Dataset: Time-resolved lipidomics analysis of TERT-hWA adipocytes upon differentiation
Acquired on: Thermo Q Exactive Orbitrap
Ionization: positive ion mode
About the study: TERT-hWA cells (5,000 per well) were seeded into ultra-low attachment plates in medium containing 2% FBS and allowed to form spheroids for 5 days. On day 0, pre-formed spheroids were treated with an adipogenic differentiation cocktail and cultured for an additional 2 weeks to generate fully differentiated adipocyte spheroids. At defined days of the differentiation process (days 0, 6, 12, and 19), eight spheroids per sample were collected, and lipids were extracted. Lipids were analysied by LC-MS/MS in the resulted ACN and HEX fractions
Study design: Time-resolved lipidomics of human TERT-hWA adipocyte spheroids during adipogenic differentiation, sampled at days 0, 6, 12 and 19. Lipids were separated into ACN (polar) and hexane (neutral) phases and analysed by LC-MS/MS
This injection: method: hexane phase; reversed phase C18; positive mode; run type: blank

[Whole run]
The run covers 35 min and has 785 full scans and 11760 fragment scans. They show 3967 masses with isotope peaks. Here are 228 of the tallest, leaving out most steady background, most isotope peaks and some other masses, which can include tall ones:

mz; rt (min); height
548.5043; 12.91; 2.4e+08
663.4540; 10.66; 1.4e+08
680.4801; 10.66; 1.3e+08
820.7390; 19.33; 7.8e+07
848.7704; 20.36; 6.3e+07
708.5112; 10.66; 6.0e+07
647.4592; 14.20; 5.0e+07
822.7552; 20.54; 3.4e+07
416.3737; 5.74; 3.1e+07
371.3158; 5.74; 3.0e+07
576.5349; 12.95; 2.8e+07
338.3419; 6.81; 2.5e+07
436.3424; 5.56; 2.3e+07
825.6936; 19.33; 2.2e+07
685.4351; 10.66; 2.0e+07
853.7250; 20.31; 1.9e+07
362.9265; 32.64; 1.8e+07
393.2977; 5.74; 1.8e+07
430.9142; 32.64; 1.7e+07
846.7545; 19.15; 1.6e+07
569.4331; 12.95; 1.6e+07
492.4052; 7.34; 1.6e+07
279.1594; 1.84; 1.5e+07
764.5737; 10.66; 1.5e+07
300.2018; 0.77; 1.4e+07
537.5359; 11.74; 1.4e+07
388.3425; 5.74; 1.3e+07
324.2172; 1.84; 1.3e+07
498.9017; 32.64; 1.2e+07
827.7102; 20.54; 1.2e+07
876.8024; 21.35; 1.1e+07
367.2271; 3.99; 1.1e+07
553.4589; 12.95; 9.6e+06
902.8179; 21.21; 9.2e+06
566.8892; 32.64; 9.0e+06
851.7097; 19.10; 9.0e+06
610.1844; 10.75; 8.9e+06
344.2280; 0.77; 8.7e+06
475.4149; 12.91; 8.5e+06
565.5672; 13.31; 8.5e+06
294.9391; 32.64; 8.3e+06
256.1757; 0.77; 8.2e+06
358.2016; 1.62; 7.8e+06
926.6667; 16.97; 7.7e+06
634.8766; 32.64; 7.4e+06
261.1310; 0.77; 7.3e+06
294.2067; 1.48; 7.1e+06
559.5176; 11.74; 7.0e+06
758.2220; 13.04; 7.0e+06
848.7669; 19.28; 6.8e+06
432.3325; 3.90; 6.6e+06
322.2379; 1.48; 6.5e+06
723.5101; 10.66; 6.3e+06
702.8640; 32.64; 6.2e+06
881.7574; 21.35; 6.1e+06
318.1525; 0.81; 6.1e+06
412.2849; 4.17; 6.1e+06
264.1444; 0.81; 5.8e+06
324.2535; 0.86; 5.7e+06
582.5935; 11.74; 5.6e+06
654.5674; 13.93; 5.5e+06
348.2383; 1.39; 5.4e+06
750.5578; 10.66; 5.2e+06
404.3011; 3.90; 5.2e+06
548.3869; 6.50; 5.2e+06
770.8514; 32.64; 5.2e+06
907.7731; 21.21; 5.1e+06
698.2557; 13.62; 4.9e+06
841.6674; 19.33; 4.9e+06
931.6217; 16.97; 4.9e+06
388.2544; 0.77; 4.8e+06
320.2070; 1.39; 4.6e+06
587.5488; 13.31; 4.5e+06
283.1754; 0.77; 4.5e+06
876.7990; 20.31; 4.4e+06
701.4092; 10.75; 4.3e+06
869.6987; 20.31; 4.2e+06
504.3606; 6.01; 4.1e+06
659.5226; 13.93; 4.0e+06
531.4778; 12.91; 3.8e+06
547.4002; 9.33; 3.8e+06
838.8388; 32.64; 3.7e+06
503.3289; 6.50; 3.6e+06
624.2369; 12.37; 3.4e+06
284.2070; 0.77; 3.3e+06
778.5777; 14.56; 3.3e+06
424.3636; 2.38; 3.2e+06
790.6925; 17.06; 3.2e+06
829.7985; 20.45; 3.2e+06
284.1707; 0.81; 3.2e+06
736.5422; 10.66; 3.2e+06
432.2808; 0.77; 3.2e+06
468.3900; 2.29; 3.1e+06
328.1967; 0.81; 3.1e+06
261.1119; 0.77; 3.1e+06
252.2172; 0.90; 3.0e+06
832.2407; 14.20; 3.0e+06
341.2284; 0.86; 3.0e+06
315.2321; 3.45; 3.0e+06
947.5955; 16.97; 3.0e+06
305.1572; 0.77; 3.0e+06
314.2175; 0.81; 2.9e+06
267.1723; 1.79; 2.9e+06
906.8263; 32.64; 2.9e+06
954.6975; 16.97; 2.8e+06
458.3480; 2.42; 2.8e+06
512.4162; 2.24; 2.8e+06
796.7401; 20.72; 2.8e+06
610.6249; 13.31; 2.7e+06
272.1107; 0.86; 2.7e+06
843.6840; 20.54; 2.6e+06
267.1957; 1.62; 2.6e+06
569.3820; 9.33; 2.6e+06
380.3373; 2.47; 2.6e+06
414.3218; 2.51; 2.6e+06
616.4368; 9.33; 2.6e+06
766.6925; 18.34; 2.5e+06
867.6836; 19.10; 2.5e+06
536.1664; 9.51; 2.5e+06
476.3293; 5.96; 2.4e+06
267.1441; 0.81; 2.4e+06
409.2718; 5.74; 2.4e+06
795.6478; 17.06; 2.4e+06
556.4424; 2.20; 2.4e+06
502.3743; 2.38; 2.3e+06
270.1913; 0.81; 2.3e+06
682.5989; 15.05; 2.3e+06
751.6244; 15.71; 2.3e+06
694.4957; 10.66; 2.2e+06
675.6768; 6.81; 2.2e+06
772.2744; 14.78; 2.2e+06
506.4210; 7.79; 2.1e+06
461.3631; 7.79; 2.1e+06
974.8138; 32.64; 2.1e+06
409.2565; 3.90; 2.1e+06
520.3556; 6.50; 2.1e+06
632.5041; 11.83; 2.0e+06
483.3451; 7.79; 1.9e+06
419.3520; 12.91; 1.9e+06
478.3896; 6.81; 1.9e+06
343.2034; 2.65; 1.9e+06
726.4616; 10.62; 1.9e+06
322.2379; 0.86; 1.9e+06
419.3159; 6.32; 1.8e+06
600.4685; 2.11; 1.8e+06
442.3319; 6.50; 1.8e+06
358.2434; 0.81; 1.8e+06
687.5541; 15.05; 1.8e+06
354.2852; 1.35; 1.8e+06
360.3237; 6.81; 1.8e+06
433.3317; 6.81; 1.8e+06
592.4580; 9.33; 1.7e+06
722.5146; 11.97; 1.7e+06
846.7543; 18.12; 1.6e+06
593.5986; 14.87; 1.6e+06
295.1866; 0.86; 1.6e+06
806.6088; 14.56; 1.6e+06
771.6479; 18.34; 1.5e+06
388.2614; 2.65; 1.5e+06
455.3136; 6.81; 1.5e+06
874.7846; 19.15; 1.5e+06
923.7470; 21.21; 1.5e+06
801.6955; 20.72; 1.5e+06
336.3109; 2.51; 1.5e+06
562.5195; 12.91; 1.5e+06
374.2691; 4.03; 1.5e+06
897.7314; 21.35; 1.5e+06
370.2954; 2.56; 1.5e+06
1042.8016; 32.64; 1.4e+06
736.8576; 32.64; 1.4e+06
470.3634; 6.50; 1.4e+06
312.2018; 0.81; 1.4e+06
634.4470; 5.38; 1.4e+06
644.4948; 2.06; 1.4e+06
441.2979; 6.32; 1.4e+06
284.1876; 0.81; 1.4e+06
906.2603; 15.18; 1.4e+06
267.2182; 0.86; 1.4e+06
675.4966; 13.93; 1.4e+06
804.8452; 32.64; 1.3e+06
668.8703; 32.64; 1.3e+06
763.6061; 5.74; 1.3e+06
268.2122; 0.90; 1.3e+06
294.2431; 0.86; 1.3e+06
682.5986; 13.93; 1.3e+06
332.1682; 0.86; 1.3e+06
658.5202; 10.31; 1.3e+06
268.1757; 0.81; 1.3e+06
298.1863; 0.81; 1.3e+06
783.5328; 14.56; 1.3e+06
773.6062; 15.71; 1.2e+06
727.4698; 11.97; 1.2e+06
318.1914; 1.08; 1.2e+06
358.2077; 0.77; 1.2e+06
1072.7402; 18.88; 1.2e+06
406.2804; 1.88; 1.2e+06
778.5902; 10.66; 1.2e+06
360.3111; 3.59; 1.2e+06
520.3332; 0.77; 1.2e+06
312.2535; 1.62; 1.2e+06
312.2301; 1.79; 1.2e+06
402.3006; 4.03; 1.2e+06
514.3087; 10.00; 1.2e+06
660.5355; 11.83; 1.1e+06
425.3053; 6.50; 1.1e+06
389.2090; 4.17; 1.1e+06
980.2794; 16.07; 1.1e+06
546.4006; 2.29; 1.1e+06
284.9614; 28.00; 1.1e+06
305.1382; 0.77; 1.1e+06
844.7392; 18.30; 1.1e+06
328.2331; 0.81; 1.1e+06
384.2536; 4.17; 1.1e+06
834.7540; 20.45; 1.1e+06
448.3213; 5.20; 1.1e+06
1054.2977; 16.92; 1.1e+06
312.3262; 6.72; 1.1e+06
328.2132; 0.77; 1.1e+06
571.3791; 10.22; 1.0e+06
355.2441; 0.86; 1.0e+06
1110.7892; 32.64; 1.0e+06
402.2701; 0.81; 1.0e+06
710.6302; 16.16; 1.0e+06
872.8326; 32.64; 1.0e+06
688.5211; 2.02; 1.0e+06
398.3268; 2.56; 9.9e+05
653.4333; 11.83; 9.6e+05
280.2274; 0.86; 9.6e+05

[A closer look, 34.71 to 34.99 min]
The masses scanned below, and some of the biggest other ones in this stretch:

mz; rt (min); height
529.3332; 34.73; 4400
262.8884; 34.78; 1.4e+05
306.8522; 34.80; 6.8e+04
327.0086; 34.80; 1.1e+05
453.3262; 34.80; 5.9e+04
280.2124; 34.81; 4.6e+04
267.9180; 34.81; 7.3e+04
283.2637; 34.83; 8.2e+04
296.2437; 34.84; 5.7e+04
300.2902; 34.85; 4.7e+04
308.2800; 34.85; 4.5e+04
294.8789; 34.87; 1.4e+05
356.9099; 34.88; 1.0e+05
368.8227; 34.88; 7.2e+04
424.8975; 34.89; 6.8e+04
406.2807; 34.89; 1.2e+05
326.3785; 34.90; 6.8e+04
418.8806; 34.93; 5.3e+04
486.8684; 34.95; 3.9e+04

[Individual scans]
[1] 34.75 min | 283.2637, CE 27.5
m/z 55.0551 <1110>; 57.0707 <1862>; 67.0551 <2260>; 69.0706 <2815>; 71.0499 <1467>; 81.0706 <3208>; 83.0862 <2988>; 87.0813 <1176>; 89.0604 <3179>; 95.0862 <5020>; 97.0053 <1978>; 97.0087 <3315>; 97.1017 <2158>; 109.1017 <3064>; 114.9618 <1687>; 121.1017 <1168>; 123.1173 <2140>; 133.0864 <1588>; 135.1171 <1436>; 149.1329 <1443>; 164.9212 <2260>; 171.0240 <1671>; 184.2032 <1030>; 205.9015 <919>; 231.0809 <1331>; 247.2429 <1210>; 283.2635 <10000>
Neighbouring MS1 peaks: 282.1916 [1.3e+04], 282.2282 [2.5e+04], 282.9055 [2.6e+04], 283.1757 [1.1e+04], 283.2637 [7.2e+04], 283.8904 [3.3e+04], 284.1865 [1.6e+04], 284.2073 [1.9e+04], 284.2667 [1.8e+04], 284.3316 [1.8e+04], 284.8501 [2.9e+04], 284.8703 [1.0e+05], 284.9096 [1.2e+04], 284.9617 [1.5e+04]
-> Ion C18H35O2+, likely [M+H]+ of C18H34O2; structure open. Confidence 0.75. The spectrum may be mixed.
Peak assignments:
- 55.0551 = C4H7+
- 57.0707 = C4H9+
- 67.0551 = C5H7+
- 69.0706 = C5H9+
- 71.0499 = C4H7O+
- 81.0706 = C6H9+
- 83.0862 = C6H11+
- 87.0813 = C5H11O+
- 95.0862 = C7H11+
- 97.1017 = C7H13+
- 109.1017 = C8H13+
- 121.1017 = C9H13+
- 123.1173 = C9H15+
- 135.1171 = C10H15+
- 149.1329 = C11H17+
- 247.2429 = C18H31+
- 283.2635 = C18H35O2+ (precursor)

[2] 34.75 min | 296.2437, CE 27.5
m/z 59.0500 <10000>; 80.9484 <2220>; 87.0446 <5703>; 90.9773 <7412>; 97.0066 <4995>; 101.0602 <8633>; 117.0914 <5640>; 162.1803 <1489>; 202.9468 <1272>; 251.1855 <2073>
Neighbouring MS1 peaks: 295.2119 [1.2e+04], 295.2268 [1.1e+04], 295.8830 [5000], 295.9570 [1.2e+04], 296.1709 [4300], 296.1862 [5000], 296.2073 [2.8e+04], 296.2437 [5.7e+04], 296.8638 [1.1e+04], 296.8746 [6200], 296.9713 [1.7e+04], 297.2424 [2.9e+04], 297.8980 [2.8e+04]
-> Tentative composition C14H34NO5+. This spectrum alone may not be enough to confirm it. Confidence 0.82. The spectrum may be mixed.
Peak assignments:
- 59.0500 = C3H7O+
- 87.0446 = C4H7O2+
- 101.0602 = C5H9O2+
- 117.0914 = C6H13O2+
- 251.1855 = C12H27O5+
Candidates for C14H30O5 [M+NH4]+, with the chance of each:
- 1-[2-[2-[2-(2-ethoxyethoxy)ethoxy]ethoxy]ethoxy]butane, CCCCOCCOCCOCCOCCOCC (0.35)
- something else (0.65)

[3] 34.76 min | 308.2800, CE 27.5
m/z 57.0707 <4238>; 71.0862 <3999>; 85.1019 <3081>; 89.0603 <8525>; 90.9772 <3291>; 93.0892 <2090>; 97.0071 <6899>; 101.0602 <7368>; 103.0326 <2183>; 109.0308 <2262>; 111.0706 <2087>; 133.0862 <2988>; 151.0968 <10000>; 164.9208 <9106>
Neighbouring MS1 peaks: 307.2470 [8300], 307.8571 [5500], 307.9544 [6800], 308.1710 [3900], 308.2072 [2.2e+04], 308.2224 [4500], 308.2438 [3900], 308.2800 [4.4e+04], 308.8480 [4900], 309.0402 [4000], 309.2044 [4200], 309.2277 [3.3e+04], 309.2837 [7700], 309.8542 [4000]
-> Ion C16H38NO4+, likely [M+NH4]+ of C16H34O4; structure open. Confidence 0.84. Class: Organooxygen compounds. The spectrum may be mixed.
Peak assignments:
- 57.0707 = C4H9+
- 71.0862 = C5H11+
- 85.1019 = C6H13+
- 101.0602 = C5H9O2+
- 151.0968 = C6H15O4+
Candidates for C16H34O4 [M+NH4]+, with the chance of each:
- 2-[2-(2-decoxyethoxy)ethoxy]ethanol, CCCCCCCCCCOCCOCCOCCO (0.21)
- 2-[2-(2-decan-2-yloxyethoxy)ethoxy]ethanol, CCCCCCCCC(C)OCCOCCOCCO (0.16)
- 2-[2-[2-(3-methylnonoxy)ethoxy]ethoxy]ethanol, CCCCCCC(C)CCOCCOCCOCCO (0.03)
- 2-[2-(2-decan-3-yloxyethoxy)ethoxy]ethanol, CCCCCCCC(CC)OCCOCCOCCO (0.03)
- something else (0.57)

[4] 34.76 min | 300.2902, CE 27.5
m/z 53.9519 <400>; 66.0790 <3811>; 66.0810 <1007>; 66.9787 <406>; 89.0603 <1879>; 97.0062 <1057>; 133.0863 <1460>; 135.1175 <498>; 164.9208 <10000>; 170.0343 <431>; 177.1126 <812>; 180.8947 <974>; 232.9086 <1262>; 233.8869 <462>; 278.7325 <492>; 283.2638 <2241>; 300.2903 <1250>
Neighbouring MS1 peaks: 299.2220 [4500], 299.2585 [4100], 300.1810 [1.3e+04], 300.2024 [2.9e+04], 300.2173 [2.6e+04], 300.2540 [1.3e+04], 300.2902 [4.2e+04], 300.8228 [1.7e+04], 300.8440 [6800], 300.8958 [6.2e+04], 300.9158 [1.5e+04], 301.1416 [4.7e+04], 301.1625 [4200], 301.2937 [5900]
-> Tentative composition C18H38NO2+. Much of the strong signal is not assigned to this ion. The spectrum may be mixed.

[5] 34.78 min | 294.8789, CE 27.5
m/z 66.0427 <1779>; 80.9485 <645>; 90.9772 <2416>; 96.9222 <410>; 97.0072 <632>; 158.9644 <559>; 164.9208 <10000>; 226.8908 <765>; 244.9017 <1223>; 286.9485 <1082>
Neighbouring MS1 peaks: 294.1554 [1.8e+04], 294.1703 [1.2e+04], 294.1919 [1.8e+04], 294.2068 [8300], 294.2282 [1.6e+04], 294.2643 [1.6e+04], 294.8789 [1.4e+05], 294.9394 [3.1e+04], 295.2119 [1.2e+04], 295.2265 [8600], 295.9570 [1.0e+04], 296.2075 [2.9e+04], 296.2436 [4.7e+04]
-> Reads as inorganic or metal-containing ion. Confidence 0.80.

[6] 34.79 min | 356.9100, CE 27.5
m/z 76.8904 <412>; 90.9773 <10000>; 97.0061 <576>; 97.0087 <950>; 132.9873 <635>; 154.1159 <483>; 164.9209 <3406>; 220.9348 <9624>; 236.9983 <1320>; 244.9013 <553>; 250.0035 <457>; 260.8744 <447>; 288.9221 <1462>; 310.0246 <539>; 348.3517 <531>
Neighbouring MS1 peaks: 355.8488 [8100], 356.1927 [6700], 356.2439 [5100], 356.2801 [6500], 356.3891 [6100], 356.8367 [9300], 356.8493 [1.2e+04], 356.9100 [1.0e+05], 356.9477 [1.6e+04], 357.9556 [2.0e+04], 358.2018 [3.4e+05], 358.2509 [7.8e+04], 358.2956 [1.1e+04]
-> Reads as inorganic or metal-containing ion. Confidence 0.80.

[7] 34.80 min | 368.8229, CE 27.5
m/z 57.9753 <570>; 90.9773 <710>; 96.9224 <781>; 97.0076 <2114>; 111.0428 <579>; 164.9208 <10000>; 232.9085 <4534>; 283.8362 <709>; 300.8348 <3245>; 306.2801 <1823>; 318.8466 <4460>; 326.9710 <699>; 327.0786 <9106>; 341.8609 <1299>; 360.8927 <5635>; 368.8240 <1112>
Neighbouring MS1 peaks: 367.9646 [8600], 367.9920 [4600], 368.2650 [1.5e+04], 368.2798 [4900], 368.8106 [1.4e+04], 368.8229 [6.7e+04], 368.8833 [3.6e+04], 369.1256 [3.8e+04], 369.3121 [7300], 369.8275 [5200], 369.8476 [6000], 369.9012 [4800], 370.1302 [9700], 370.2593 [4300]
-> Reads as inorganic or metal-containing ion. Confidence 0.80. The spectrum may be mixed.

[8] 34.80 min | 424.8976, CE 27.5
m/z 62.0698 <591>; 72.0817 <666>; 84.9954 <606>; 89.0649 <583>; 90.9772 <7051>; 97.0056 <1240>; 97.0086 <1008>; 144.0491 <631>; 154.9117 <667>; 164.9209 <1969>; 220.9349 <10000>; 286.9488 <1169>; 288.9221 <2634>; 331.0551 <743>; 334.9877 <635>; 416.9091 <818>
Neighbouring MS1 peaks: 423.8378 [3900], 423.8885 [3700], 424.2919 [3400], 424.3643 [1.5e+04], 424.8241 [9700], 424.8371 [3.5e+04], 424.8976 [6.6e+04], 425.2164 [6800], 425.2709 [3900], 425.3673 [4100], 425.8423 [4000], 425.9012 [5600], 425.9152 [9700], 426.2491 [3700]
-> Reads as inorganic or metal-containing ion. This scan alone may not settle the call. Confidence 0.78. The spectrum may be mixed.

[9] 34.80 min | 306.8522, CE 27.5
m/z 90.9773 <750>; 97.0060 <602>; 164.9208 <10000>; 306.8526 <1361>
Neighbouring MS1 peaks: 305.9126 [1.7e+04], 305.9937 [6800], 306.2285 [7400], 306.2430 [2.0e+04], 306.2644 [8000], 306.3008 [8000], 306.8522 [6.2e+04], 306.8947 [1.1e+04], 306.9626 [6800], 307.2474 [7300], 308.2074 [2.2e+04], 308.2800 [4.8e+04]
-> Reads as inorganic or metal-containing ion. Confidence 0.80.

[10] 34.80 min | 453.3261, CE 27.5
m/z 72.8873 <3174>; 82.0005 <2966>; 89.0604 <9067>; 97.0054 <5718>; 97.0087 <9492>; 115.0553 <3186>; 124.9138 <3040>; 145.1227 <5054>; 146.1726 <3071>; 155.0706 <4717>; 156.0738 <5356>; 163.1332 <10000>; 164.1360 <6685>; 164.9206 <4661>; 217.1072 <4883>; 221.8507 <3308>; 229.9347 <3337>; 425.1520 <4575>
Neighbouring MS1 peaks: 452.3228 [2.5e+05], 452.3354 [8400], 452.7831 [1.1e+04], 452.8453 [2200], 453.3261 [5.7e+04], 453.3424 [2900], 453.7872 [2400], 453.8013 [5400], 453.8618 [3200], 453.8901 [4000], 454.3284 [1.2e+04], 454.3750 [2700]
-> Ion formula C22H46NO8+; adduct and structure open. The selected precursor is its M+1 isotope peak.

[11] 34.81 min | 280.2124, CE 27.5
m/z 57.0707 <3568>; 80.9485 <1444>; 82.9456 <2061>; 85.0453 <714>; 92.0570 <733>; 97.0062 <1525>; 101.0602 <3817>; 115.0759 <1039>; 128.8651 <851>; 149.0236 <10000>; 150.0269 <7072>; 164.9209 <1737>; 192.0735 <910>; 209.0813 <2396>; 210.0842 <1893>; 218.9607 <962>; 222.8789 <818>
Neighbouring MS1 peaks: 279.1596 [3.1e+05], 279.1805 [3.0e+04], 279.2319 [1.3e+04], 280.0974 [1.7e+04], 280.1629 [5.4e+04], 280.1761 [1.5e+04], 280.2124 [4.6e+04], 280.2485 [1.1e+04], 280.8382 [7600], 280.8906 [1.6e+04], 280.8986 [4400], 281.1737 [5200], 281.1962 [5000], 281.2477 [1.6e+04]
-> Tentative composition C13H30NO5+. The spectrum may be mixed.

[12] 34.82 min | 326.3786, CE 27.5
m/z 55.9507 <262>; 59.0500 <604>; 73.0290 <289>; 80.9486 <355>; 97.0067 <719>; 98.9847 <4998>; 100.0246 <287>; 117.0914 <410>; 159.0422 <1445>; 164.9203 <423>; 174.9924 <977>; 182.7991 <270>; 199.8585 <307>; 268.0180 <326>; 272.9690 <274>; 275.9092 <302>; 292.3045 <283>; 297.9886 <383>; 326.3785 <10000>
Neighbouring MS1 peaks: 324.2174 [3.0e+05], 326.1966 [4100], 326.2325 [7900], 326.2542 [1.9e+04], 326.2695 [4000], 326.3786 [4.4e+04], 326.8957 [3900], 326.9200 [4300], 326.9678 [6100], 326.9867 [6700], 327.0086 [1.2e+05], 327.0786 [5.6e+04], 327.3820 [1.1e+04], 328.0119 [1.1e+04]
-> Low-mass fragments fit 117.0914 C6H13O2+, 73.0290 C3H5O2+. The spectrum may be mixed.

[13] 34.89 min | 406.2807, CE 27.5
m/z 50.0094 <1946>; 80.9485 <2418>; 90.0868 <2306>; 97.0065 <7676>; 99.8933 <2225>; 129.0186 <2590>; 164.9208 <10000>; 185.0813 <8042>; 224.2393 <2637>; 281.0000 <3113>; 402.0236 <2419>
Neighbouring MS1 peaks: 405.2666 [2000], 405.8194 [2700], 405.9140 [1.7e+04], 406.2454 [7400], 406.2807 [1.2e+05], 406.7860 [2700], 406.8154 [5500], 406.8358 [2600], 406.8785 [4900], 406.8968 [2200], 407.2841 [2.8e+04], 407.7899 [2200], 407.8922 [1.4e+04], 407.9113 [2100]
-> Tentative composition C20H40NO7+. This spectrum alone may not be enough to confirm it. Much of the strong signal is not assigned to this ion.

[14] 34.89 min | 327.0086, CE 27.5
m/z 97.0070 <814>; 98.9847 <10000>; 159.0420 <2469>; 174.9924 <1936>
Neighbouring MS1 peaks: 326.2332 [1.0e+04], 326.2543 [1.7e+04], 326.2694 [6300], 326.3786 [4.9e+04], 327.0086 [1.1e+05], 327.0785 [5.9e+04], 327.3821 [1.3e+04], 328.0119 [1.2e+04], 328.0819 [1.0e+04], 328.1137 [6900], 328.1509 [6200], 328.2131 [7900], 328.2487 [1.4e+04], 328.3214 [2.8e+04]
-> Tentative composition C9H19Cl3O4P+. The spectrum may be mixed.

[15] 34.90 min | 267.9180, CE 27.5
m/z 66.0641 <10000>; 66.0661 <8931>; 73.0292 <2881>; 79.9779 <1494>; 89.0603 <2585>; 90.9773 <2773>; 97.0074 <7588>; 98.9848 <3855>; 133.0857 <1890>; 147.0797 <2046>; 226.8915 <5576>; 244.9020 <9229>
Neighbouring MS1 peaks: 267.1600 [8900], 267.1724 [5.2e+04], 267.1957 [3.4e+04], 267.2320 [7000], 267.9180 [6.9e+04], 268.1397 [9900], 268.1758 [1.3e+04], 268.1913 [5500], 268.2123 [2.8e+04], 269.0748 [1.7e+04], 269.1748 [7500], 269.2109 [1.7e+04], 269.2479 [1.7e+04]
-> Reads as inorganic or metal-containing ion. This scan alone may not settle the call. Confidence 0.78. The spectrum may be mixed.

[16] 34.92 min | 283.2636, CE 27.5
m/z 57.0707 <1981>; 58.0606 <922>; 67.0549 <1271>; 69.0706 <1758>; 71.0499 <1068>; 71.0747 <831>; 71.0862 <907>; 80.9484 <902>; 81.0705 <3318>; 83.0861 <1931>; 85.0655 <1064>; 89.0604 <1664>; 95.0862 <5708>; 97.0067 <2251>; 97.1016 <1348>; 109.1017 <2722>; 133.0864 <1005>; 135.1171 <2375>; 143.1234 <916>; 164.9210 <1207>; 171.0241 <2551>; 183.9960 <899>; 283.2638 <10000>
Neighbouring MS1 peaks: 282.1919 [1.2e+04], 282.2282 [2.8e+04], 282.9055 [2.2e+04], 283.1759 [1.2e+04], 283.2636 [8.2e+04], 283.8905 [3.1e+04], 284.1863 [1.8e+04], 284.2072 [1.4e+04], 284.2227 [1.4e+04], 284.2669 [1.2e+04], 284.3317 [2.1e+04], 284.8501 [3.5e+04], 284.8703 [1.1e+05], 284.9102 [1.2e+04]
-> Ion C18H35O2+, likely [M+H]+ of C18H34O2; structure open. Confidence 0.89.
Peak assignments:
- 57.0707 = C4H9+
- 67.0549 = C5H7+
- 69.0706 = C5H9+
- 71.0499 = C4H7O+
- 71.0862 = C5H11+
- 81.0705 = C6H9+
- 83.0861 = C6H11+
- 85.0655 = C5H9O+
- 95.0862 = C7H11+
- 97.1016 = C7H13+
- 109.1017 = C8H13+
- 135.1171 = C10H15+
- 283.2638 = C18H35O2+ (precursor)

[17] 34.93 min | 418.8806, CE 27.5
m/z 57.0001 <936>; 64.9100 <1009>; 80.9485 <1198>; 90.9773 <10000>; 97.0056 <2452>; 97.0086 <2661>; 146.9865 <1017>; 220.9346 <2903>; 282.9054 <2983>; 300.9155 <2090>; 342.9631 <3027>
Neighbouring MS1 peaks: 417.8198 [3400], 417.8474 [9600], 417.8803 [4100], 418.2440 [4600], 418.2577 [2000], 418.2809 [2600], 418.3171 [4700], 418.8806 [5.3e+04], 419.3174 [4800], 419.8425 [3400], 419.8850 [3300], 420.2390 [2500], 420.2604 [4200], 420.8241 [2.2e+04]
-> Reads as inorganic or metal-containing ion. Confidence 0.80.

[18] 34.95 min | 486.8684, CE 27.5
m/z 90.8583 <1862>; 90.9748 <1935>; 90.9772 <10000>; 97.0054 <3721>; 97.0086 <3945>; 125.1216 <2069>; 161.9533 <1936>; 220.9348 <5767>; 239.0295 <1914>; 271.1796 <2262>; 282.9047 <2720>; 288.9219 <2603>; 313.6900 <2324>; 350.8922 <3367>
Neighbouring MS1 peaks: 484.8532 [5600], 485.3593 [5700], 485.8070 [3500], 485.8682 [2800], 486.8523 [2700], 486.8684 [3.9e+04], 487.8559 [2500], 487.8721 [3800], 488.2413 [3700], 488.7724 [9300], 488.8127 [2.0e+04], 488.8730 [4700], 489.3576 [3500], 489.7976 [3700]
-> Reads as inorganic or metal-containing ion. Confidence 0.65.

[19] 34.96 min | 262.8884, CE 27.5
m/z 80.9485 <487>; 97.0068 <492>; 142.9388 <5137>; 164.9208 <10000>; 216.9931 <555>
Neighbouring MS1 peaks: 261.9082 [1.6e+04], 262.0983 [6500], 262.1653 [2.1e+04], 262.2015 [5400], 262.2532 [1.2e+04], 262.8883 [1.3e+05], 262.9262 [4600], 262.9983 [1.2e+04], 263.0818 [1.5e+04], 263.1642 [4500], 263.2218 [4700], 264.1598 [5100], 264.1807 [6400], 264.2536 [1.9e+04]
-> Reads as inorganic or metal-containing ion. Confidence 0.80.

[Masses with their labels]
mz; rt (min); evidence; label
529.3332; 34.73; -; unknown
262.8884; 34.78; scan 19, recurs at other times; probably an inorganic or metal-containing ion (perhaps background, or a peak's tail)
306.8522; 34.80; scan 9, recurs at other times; probably an inorganic or metal-containing ion (perhaps background, or a peak's tail)
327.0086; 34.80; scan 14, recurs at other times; tentatively C9H19Cl3O4P+ (the spectrum may be mixed) (perhaps background, or a peak's tail)
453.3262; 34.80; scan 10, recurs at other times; perhaps an isotope peak of C22H46NO8+ (perhaps background, or a peak's tail)
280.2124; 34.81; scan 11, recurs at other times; tentatively C13H30NO5+ (the spectrum may be mixed) (perhaps background, or a peak's tail)
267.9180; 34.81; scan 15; probably an inorganic or metal-containing ion
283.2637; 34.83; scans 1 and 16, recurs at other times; probably C18H34O2 [M+H]+ (the spectrum may be mixed) (perhaps background, or a peak's tail)
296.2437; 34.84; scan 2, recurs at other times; tentatively C14H34NO5+ (the spectrum may be mixed) (perhaps background, or a peak's tail)
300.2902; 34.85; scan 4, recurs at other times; tentatively C18H38NO2+ (the spectrum may be mixed) (perhaps background, or a peak's tail)
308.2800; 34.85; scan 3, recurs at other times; probably C16H34O4 [M+NH4]+ (the spectrum may be mixed) (perhaps background, or a peak's tail)
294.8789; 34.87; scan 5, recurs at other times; probably an inorganic or metal-containing ion (perhaps background, or a peak's tail)
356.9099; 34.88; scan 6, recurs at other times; probably an inorganic or metal-containing ion (perhaps background, or a peak's tail)
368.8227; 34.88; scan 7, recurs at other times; probably an inorganic or metal-containing ion (perhaps background, or a peak's tail)
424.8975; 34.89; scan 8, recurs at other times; probably an inorganic or metal-containing ion (perhaps background, or a peak's tail)
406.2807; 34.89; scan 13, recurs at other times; tentatively C20H40NO7+ (the spectrum may be mixed) (perhaps background, or a peak's tail)
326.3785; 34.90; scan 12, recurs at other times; unknown (perhaps background, or a peak's tail)
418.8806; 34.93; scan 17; probably an inorganic or metal-containing ion
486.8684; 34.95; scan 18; probably an inorganic or metal-containing ion